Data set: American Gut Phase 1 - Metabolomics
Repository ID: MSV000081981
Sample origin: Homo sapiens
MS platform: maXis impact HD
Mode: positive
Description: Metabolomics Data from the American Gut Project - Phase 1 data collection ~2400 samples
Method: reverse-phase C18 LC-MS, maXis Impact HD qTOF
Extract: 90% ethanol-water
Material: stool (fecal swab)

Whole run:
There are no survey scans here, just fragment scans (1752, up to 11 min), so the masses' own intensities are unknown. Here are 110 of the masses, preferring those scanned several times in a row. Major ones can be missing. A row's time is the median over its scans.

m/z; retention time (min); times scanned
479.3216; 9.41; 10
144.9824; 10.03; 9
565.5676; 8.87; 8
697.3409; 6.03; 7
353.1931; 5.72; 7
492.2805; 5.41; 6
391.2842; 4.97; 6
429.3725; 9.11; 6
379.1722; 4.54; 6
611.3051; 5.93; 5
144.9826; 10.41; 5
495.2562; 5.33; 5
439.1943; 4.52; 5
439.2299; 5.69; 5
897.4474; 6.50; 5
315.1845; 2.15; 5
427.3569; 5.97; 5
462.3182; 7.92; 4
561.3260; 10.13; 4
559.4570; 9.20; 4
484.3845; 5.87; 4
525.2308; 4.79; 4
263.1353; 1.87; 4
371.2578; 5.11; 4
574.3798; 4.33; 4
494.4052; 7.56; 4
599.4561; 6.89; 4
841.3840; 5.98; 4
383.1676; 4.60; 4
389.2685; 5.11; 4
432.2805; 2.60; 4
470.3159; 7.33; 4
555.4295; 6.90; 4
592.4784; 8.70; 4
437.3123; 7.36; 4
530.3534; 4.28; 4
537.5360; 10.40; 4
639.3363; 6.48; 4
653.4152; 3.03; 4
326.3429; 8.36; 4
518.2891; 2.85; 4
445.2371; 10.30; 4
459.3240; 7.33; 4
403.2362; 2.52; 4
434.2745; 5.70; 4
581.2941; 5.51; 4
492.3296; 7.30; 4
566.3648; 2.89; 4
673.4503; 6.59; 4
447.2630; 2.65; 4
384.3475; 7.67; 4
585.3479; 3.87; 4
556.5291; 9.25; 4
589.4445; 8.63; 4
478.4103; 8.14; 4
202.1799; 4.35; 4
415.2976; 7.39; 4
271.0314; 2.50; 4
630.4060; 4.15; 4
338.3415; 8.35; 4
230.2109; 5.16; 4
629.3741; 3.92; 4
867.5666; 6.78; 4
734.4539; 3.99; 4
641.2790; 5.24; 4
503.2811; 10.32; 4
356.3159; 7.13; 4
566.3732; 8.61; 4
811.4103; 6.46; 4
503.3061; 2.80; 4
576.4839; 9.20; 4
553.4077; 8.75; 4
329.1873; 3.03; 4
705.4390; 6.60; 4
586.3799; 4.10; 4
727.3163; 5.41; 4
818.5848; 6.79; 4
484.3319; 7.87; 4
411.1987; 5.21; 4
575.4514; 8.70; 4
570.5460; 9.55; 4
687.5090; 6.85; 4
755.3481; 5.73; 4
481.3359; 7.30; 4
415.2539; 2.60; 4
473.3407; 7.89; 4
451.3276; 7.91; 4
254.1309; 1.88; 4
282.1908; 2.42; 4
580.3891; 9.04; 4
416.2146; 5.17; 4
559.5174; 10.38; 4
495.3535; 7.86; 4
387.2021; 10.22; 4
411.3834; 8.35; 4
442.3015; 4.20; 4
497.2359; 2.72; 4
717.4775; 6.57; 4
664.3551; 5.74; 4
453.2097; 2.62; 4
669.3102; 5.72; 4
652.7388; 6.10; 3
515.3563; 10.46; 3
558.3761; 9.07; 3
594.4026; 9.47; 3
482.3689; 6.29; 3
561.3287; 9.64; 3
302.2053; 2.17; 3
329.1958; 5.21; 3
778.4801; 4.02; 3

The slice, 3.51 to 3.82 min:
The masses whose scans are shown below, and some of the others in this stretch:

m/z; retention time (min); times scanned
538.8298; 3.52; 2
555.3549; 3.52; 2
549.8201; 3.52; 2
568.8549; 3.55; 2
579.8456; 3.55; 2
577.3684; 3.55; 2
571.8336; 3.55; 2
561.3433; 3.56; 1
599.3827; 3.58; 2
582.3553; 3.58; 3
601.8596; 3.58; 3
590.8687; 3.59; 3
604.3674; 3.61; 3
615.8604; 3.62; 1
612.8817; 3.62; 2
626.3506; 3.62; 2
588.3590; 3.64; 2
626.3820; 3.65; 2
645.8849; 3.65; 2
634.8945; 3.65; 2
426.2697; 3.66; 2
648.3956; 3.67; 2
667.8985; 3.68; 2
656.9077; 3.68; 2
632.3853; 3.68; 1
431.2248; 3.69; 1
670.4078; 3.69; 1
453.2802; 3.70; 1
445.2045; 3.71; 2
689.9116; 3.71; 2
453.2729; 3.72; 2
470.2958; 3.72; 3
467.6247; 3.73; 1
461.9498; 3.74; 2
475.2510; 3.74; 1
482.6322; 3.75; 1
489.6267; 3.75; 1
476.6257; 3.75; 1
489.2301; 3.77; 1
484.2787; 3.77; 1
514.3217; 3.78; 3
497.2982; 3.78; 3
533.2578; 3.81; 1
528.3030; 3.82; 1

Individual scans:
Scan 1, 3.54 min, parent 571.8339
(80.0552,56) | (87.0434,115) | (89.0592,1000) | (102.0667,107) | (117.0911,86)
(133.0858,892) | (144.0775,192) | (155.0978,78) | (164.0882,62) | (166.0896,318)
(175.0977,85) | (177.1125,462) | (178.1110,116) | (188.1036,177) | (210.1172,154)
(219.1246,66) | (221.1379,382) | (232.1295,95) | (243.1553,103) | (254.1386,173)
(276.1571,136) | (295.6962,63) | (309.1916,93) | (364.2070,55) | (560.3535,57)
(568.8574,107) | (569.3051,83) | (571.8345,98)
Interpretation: Small ions: 117.0911 C6H13O2+, 89.0592 C4H9O2+, 87.0434 C4H7O2+. Often a marker: 89.0592 (polyethylene glycol unit); isomers are possible. Formula: undetermined. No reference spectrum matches.

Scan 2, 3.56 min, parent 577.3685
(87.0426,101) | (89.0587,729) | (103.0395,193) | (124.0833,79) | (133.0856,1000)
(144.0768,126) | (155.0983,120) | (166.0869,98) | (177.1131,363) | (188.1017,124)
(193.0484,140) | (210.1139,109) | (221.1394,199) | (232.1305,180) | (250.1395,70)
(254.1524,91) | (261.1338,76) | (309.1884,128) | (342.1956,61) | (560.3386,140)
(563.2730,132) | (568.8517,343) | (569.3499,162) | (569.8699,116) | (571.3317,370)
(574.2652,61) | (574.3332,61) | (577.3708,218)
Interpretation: Losses from the precursor: NH3 to 560.3386. Small ions: 166.0869 C9H12NO2+, 103.0395 C4H7O3+, 89.0587 C4H9O2+. Often a marker: 89.0587 (polyethylene glycol unit); isomers are possible. Formula: undetermined. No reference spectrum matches.

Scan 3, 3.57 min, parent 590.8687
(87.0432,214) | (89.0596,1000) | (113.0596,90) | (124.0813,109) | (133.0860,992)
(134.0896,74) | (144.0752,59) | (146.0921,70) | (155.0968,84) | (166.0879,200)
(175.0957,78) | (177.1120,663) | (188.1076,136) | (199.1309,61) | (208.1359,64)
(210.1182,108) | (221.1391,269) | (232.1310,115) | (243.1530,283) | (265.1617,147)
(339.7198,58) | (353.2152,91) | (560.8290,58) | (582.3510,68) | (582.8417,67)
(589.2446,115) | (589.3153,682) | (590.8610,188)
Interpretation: Small ions: 133.0860 C6H13O3+, 89.0596 C4H9O2+, 87.0432 C4H7O2+. Often a marker: 133.0860 (polyethylene glycol unit), 89.0596 (polyethylene glycol unit); isomers are possible. Formula: undetermined. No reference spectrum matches.

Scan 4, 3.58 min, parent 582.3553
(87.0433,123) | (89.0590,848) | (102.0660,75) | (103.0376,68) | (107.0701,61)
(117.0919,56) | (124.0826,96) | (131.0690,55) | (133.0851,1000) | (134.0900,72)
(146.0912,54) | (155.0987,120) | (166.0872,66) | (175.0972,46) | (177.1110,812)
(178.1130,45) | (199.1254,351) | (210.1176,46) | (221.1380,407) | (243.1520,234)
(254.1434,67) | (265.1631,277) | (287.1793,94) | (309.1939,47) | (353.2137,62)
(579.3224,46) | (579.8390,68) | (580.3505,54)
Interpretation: Small ions: 146.0912 C5H12N3O2+, 107.0701 C4H11O3+, 89.0590 C4H9O2+, 87.0433 C4H7O2+. Often a marker: 89.0590 (polyethylene glycol unit); isomers are possible. Formula: undetermined. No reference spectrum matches.

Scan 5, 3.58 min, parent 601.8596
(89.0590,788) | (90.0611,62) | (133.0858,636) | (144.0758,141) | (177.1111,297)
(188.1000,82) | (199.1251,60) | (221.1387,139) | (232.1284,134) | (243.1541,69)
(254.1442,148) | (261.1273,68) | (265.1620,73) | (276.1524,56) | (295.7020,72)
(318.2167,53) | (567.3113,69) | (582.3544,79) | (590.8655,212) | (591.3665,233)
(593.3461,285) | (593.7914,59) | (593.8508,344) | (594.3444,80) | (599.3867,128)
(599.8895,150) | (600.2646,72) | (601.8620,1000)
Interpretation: Small ions: 144.0758 C5H10N3O2+, 89.0590 C4H9O2+. Often a marker: 89.0590 (polyethylene glycol unit); isomers are possible. Formula: undetermined. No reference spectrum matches.

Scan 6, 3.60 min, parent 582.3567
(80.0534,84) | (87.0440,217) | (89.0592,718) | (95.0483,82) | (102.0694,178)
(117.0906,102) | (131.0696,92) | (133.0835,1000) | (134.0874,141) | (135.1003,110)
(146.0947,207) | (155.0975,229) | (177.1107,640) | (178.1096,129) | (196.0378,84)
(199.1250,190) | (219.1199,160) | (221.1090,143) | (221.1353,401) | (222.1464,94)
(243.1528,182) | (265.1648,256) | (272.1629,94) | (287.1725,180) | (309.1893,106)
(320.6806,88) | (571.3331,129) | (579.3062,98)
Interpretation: Small ions: 89.0592 C4H9O2+, 87.0440 C4H7O2+. Often a marker: 89.0592 (polyethylene glycol unit); isomers are possible. Formula: undetermined. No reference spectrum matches.

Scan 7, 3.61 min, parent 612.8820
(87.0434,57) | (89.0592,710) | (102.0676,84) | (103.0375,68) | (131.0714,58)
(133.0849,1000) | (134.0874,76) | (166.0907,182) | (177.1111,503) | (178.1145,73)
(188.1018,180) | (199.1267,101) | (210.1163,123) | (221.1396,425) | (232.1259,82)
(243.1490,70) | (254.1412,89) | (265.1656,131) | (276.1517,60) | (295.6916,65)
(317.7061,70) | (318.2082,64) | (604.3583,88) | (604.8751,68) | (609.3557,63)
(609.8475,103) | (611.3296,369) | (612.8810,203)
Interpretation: Small ions: 89.0592 C4H9O2+, 87.0434 C4H7O2+. Often a marker: 89.0592 (polyethylene glycol unit); isomers are possible. Formula: undetermined. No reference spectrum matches.

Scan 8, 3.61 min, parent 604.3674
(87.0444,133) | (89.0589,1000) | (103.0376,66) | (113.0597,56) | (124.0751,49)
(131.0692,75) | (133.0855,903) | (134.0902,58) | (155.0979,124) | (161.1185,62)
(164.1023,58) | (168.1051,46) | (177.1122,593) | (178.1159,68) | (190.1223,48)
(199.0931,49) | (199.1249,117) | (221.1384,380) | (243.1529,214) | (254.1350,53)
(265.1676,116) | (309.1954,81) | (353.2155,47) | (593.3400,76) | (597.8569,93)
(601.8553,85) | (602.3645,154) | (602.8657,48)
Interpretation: Tentative composition C30H54NO11+. A better scan would help confirm this. (p = 0.85).
Peak formulas, by exact mass:
  87.0444 C4H7O2+
  89.0589 C4H9O2+
  113.0597 C6H9O2+
  124.0751 C7H10NO+
  131.0692 C6H11O3+
  133.0855 C6H13O3+
  190.1223 C12H16NO+
  221.1384 C10H21O5+
  265.1676 C15H23NO3+•
  353.2155 C16H33O8+

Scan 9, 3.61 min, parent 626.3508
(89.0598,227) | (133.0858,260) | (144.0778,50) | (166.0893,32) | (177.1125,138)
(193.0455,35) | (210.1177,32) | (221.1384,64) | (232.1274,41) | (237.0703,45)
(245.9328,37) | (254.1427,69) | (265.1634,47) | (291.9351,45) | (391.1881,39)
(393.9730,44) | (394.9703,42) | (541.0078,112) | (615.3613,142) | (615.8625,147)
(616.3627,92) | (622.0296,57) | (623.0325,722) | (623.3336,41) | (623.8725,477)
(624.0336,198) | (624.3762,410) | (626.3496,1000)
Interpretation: Tentative composition C30H53NNaO11+. Another ion of the same compound would help confirm this. Some main peaks are unassigned, so the spectrum may be mixed.

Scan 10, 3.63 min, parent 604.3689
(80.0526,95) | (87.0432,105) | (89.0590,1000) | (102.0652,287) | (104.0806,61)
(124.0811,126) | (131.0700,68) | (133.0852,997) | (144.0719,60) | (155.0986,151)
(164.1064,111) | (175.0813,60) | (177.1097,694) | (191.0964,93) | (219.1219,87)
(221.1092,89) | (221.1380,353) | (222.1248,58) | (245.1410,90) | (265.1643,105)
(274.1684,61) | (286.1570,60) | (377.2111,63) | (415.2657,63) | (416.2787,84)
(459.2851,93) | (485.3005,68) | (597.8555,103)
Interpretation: Tentative composition C30H54NO11+. A better scan would help confirm this. (p = 0.85).
Peak formulas, by exact mass:
  87.0432 C4H7O2+
  89.0590 C4H9O2+
  131.0700 C6H11O3+
  133.0852 C6H13O3+
  164.1064 C10H14NO+
  219.1219 C10H19O5+
  221.1380 C10H21O5+
  265.1643 C12H25O6+
  286.1570 C21H20N+
  415.2657 C22H39O7+

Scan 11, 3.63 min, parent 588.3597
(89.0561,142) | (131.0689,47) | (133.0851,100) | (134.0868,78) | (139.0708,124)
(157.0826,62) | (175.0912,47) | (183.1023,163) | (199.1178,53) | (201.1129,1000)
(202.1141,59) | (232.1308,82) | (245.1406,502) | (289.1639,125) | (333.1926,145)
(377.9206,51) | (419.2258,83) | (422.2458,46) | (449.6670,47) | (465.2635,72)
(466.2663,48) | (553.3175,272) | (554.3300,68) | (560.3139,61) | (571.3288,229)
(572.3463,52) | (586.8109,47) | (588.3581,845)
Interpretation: Composition C26H54NO13+; not identified further. A better scan would help confirm this. (p = 0.94).
Peak formulas, by exact mass:
  133.0851 C6H13O3+
  183.1023 C10H15O3+
  201.1129 C10H17O4+
  245.1406 C15H19NO2+•
  289.1639 C14H25O6+
  553.3175 C26H49O12+
  571.3288 C26H51O13+
  588.3581 C26H54NO13+ (precursor)

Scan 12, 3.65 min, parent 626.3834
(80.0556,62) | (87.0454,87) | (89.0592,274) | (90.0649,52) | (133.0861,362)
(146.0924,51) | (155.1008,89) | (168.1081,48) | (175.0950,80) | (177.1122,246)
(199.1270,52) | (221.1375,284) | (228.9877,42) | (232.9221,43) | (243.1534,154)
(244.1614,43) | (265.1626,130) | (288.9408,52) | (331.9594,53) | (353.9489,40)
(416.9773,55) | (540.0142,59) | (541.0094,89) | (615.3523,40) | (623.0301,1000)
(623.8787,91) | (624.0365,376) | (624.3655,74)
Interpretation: Small ions: 133.0861 C6H13O3+, 89.0592 C4H9O2+. Often a marker: 133.0861 (polyethylene glycol unit), 89.0592 (polyethylene glycol unit); isomers are possible. Formula: undetermined. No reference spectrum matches.

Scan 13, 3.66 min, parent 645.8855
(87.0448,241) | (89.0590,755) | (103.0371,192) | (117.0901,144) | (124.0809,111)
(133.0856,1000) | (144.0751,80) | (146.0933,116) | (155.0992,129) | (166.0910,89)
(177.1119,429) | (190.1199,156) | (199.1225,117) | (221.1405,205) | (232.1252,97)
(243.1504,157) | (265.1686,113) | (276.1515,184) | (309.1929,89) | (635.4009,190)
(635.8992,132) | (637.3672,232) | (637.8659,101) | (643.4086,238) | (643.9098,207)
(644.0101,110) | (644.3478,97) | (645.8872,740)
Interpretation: Small ions: 89.0590 C4H9O2+, 87.0448 C4H7O2+. Often a marker: 89.0590 (polyethylene glycol unit); isomers are possible. Formula: undetermined. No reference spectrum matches.

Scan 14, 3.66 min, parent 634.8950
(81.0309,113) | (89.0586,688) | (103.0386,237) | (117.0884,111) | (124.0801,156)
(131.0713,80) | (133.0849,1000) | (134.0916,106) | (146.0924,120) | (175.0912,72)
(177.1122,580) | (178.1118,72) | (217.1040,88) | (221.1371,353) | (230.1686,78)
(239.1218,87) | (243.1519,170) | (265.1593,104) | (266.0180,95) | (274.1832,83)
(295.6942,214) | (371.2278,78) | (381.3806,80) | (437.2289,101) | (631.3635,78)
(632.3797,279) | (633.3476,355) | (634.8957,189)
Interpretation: Small ions: 103.0386 C4H7O3+, 89.0586 C4H9O2+. Often a marker: 89.0586 (polyethylene glycol unit); isomers are possible. Formula: undetermined. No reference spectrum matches.

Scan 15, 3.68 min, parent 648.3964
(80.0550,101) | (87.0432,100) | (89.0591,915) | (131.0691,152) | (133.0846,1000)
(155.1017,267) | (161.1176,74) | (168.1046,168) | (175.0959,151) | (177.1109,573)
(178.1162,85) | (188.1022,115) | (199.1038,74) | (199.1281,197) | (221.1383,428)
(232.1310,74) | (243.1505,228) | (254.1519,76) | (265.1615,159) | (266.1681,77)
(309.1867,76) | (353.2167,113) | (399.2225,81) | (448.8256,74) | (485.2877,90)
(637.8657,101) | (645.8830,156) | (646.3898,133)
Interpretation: Tentative composition C32H58NO12+. A better scan would help confirm this.

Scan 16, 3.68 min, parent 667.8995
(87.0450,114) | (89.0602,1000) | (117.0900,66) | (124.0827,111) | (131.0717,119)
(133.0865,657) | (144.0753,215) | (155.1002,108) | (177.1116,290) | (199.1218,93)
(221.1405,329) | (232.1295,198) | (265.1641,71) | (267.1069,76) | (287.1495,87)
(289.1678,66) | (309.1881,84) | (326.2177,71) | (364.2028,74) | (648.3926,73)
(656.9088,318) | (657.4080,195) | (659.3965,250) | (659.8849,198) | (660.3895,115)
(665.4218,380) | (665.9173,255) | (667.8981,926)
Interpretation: Small ions: 133.0865 C6H13O3+, 89.0602 C4H9O2+. Often a marker: 133.0865 (polyethylene glycol unit), 89.0602 (polyethylene glycol unit); isomers are possible. Formula: undetermined. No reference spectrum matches.

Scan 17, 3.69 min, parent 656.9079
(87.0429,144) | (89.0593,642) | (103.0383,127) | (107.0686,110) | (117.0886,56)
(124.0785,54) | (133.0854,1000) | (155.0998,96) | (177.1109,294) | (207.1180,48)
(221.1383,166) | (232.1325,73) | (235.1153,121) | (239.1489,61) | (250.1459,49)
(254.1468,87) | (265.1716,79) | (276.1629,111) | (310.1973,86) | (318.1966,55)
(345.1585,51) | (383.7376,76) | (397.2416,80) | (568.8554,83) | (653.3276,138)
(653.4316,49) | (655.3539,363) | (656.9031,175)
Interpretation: Small ions: 103.0383 C4H7O3+, 89.0593 C4H9O2+, 87.0429 C4H7O2+. Often a marker: 89.0593 (polyethylene glycol unit); isomers are possible. Formula: undetermined. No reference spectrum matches.

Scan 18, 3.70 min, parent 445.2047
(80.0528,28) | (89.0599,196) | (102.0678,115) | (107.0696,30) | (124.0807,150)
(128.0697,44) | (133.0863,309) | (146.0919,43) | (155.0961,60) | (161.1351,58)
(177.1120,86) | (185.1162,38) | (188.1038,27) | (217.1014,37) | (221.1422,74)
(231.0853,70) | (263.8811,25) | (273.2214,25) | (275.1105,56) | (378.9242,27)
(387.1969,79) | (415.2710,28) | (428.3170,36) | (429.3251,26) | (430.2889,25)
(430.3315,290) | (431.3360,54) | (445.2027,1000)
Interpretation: Small ions: 133.0863 C6H13O3+, 107.0696 C4H11O3+, 89.0599 C4H9O2+. Often a marker: 133.0863 (polyethylene glycol unit), 89.0599 (polyethylene glycol unit); isomers are possible. Formula: undetermined. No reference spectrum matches.

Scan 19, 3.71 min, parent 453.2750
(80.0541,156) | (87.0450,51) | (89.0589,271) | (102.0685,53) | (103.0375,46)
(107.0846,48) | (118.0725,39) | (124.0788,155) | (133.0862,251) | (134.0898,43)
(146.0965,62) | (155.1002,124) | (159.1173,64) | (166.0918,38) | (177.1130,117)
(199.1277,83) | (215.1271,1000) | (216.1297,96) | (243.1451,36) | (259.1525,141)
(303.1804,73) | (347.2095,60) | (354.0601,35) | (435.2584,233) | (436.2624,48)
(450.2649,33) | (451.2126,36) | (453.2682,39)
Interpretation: Small ions: 159.1173 C12H15+, 146.0965 C10H12N+, 133.0862 C6H13O3+, 89.0589 C4H9O2+. Often a marker: 133.0862 (polyethylene glycol unit), 89.0589 (polyethylene glycol unit); isomers are possible. Formula: undetermined. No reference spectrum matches.

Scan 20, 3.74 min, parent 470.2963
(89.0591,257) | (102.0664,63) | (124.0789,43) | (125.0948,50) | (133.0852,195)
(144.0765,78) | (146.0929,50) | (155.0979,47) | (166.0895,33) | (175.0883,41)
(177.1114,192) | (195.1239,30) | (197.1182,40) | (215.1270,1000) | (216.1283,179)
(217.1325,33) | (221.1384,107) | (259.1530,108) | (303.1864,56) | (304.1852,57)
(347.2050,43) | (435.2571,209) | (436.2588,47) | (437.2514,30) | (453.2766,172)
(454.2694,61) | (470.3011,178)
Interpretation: Likely formula C21H40O10 ([M+NH4]+, ion C21H44NO10+). (p = 0.88).
Chance of each structure for C21H40O10 [M+NH4]+:
  O=C(O)CCCCCCCC(=O)OCCOCCOCCOCCOCCOCCO (in silico), p=0.17
  something else, p=0.83
Peak formulas, by exact mass:
  89.0591 C4H9O2+
  133.0852 C6H13O3+
  215.1270 C11H19O4+
  221.1384 C10H21O5+
  435.2571 C21H39O9+

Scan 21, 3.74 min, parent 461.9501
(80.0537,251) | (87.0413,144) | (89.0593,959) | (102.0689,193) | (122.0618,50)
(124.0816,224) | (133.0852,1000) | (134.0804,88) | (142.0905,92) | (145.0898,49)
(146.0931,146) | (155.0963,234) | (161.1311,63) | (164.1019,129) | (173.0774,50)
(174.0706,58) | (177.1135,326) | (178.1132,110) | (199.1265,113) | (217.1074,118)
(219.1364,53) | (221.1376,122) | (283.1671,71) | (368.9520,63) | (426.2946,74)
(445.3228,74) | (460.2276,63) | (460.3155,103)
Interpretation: Small ions: 134.0804 C5H12NO3+, 89.0593 C4H9O2+. Often a marker: 89.0593 (polyethylene glycol unit); isomers are possible. Formula: undetermined. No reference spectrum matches.

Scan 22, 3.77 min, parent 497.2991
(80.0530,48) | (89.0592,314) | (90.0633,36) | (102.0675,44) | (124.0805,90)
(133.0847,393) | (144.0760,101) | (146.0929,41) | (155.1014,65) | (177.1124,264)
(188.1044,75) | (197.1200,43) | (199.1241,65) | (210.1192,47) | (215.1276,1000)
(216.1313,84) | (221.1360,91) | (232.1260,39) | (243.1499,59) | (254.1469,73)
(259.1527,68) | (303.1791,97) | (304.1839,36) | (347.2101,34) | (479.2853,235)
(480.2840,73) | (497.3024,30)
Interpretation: Tentative composition C23H45O11+. A better scan would help confirm this. (p = 0.62).
Peak formulas, by exact mass:
  89.0592 C4H9O2+
  133.0847 C6H13O3+
  215.1276 C11H19O4+
  259.1527 C13H23O5+
  303.1791 C15H27O6+
  479.2853 C23H43O10+

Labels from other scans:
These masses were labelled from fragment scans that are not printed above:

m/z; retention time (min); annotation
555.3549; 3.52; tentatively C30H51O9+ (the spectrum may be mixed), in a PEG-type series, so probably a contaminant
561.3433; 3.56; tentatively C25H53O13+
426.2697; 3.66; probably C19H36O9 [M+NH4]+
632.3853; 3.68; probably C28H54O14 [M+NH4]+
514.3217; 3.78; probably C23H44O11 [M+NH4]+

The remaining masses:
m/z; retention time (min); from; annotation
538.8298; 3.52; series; probably a PEG-type polymer or detergent, one of a series with steps of C2H4O
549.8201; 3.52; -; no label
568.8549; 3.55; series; probably a PEG-type polymer or detergent, one of a series with steps of C2H4O
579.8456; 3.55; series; probably a PEG-type polymer or detergent, one of a series with steps of C2H4O
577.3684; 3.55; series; probably a PEG-type polymer or detergent, one of a series with steps of C2H4O
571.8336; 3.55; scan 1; no label
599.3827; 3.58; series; probably a PEG-type polymer or detergent, one of a series with steps of C2H4O
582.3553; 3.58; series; probably a PEG-type polymer or detergent, one of a series with steps of C2H4O
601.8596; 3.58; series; probably a PEG-type polymer or detergent, one of a series with steps of C2H4O
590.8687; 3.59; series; probably a PEG-type polymer or detergent, one of a series with steps of C2H4O
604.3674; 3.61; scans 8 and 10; tentatively C30H54NO11+, in a PEG-type series, so probably a contaminant
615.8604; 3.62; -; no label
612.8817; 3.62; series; probably a PEG-type polymer or detergent, one of a series with steps of C2H4O
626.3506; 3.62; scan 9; tentatively C30H53NNaO11+ (the spectrum may be mixed)
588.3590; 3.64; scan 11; probably C26H54NO13+
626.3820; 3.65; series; probably a PEG-type polymer or detergent, one of a series with steps of C2H4O
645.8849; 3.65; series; probably a PEG-type polymer or detergent, one of a series with steps of C2H4O
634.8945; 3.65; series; probably a PEG-type polymer or detergent, one of a series with steps of C2H4O
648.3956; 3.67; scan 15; tentatively C32H58NO12+, in a PEG-type series, so probably a contaminant
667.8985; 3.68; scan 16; no label
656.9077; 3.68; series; probably a PEG-type polymer or detergent, one of a series with steps of C2H4O
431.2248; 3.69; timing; probably [M+Na]+ of the molecule that gives 426.2697 (C19H36O9)
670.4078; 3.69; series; probably a PEG-type polymer or detergent, one of a series with steps of C2H4O
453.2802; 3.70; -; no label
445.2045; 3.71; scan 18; no label
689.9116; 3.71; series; probably a PEG-type polymer or detergent, one of a series with steps of C2H4O
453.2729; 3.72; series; probably a PEG-type polymer or detergent, one of a series with steps of C2H4O
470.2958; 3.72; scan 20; probably C21H40O10 [M+NH4]+
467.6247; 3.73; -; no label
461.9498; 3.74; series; probably a PEG-type polymer or detergent, one of a series with steps of C2H4O
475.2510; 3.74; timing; probably [M+Na]+ of the molecule that gives 470.2958 (C21H40O10)
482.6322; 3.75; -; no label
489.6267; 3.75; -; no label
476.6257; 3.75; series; probably a PEG-type polymer or detergent, one of a series with steps of C2H4O
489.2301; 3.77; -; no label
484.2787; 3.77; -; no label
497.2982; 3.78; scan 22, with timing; probably [M+H]+ of the molecule that gives 514.3217 (C23H44O11)
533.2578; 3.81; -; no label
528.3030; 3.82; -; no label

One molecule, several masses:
- At 3.66 min, 2 masses probably come from one molecule, C19H36O9: 426.2697 [M+NH4]+ and 431.2248 [M+Na]+.
- At 3.72 min, 2 masses probably come from one molecule, C21H40O10: 470.2958 [M+NH4]+ and 475.2510 [M+Na]+.
- At 3.78 min, 2 masses probably come from one molecule, C23H44O11: 514.3217 [M+NH4]+ and 497.2982 [M+H]+.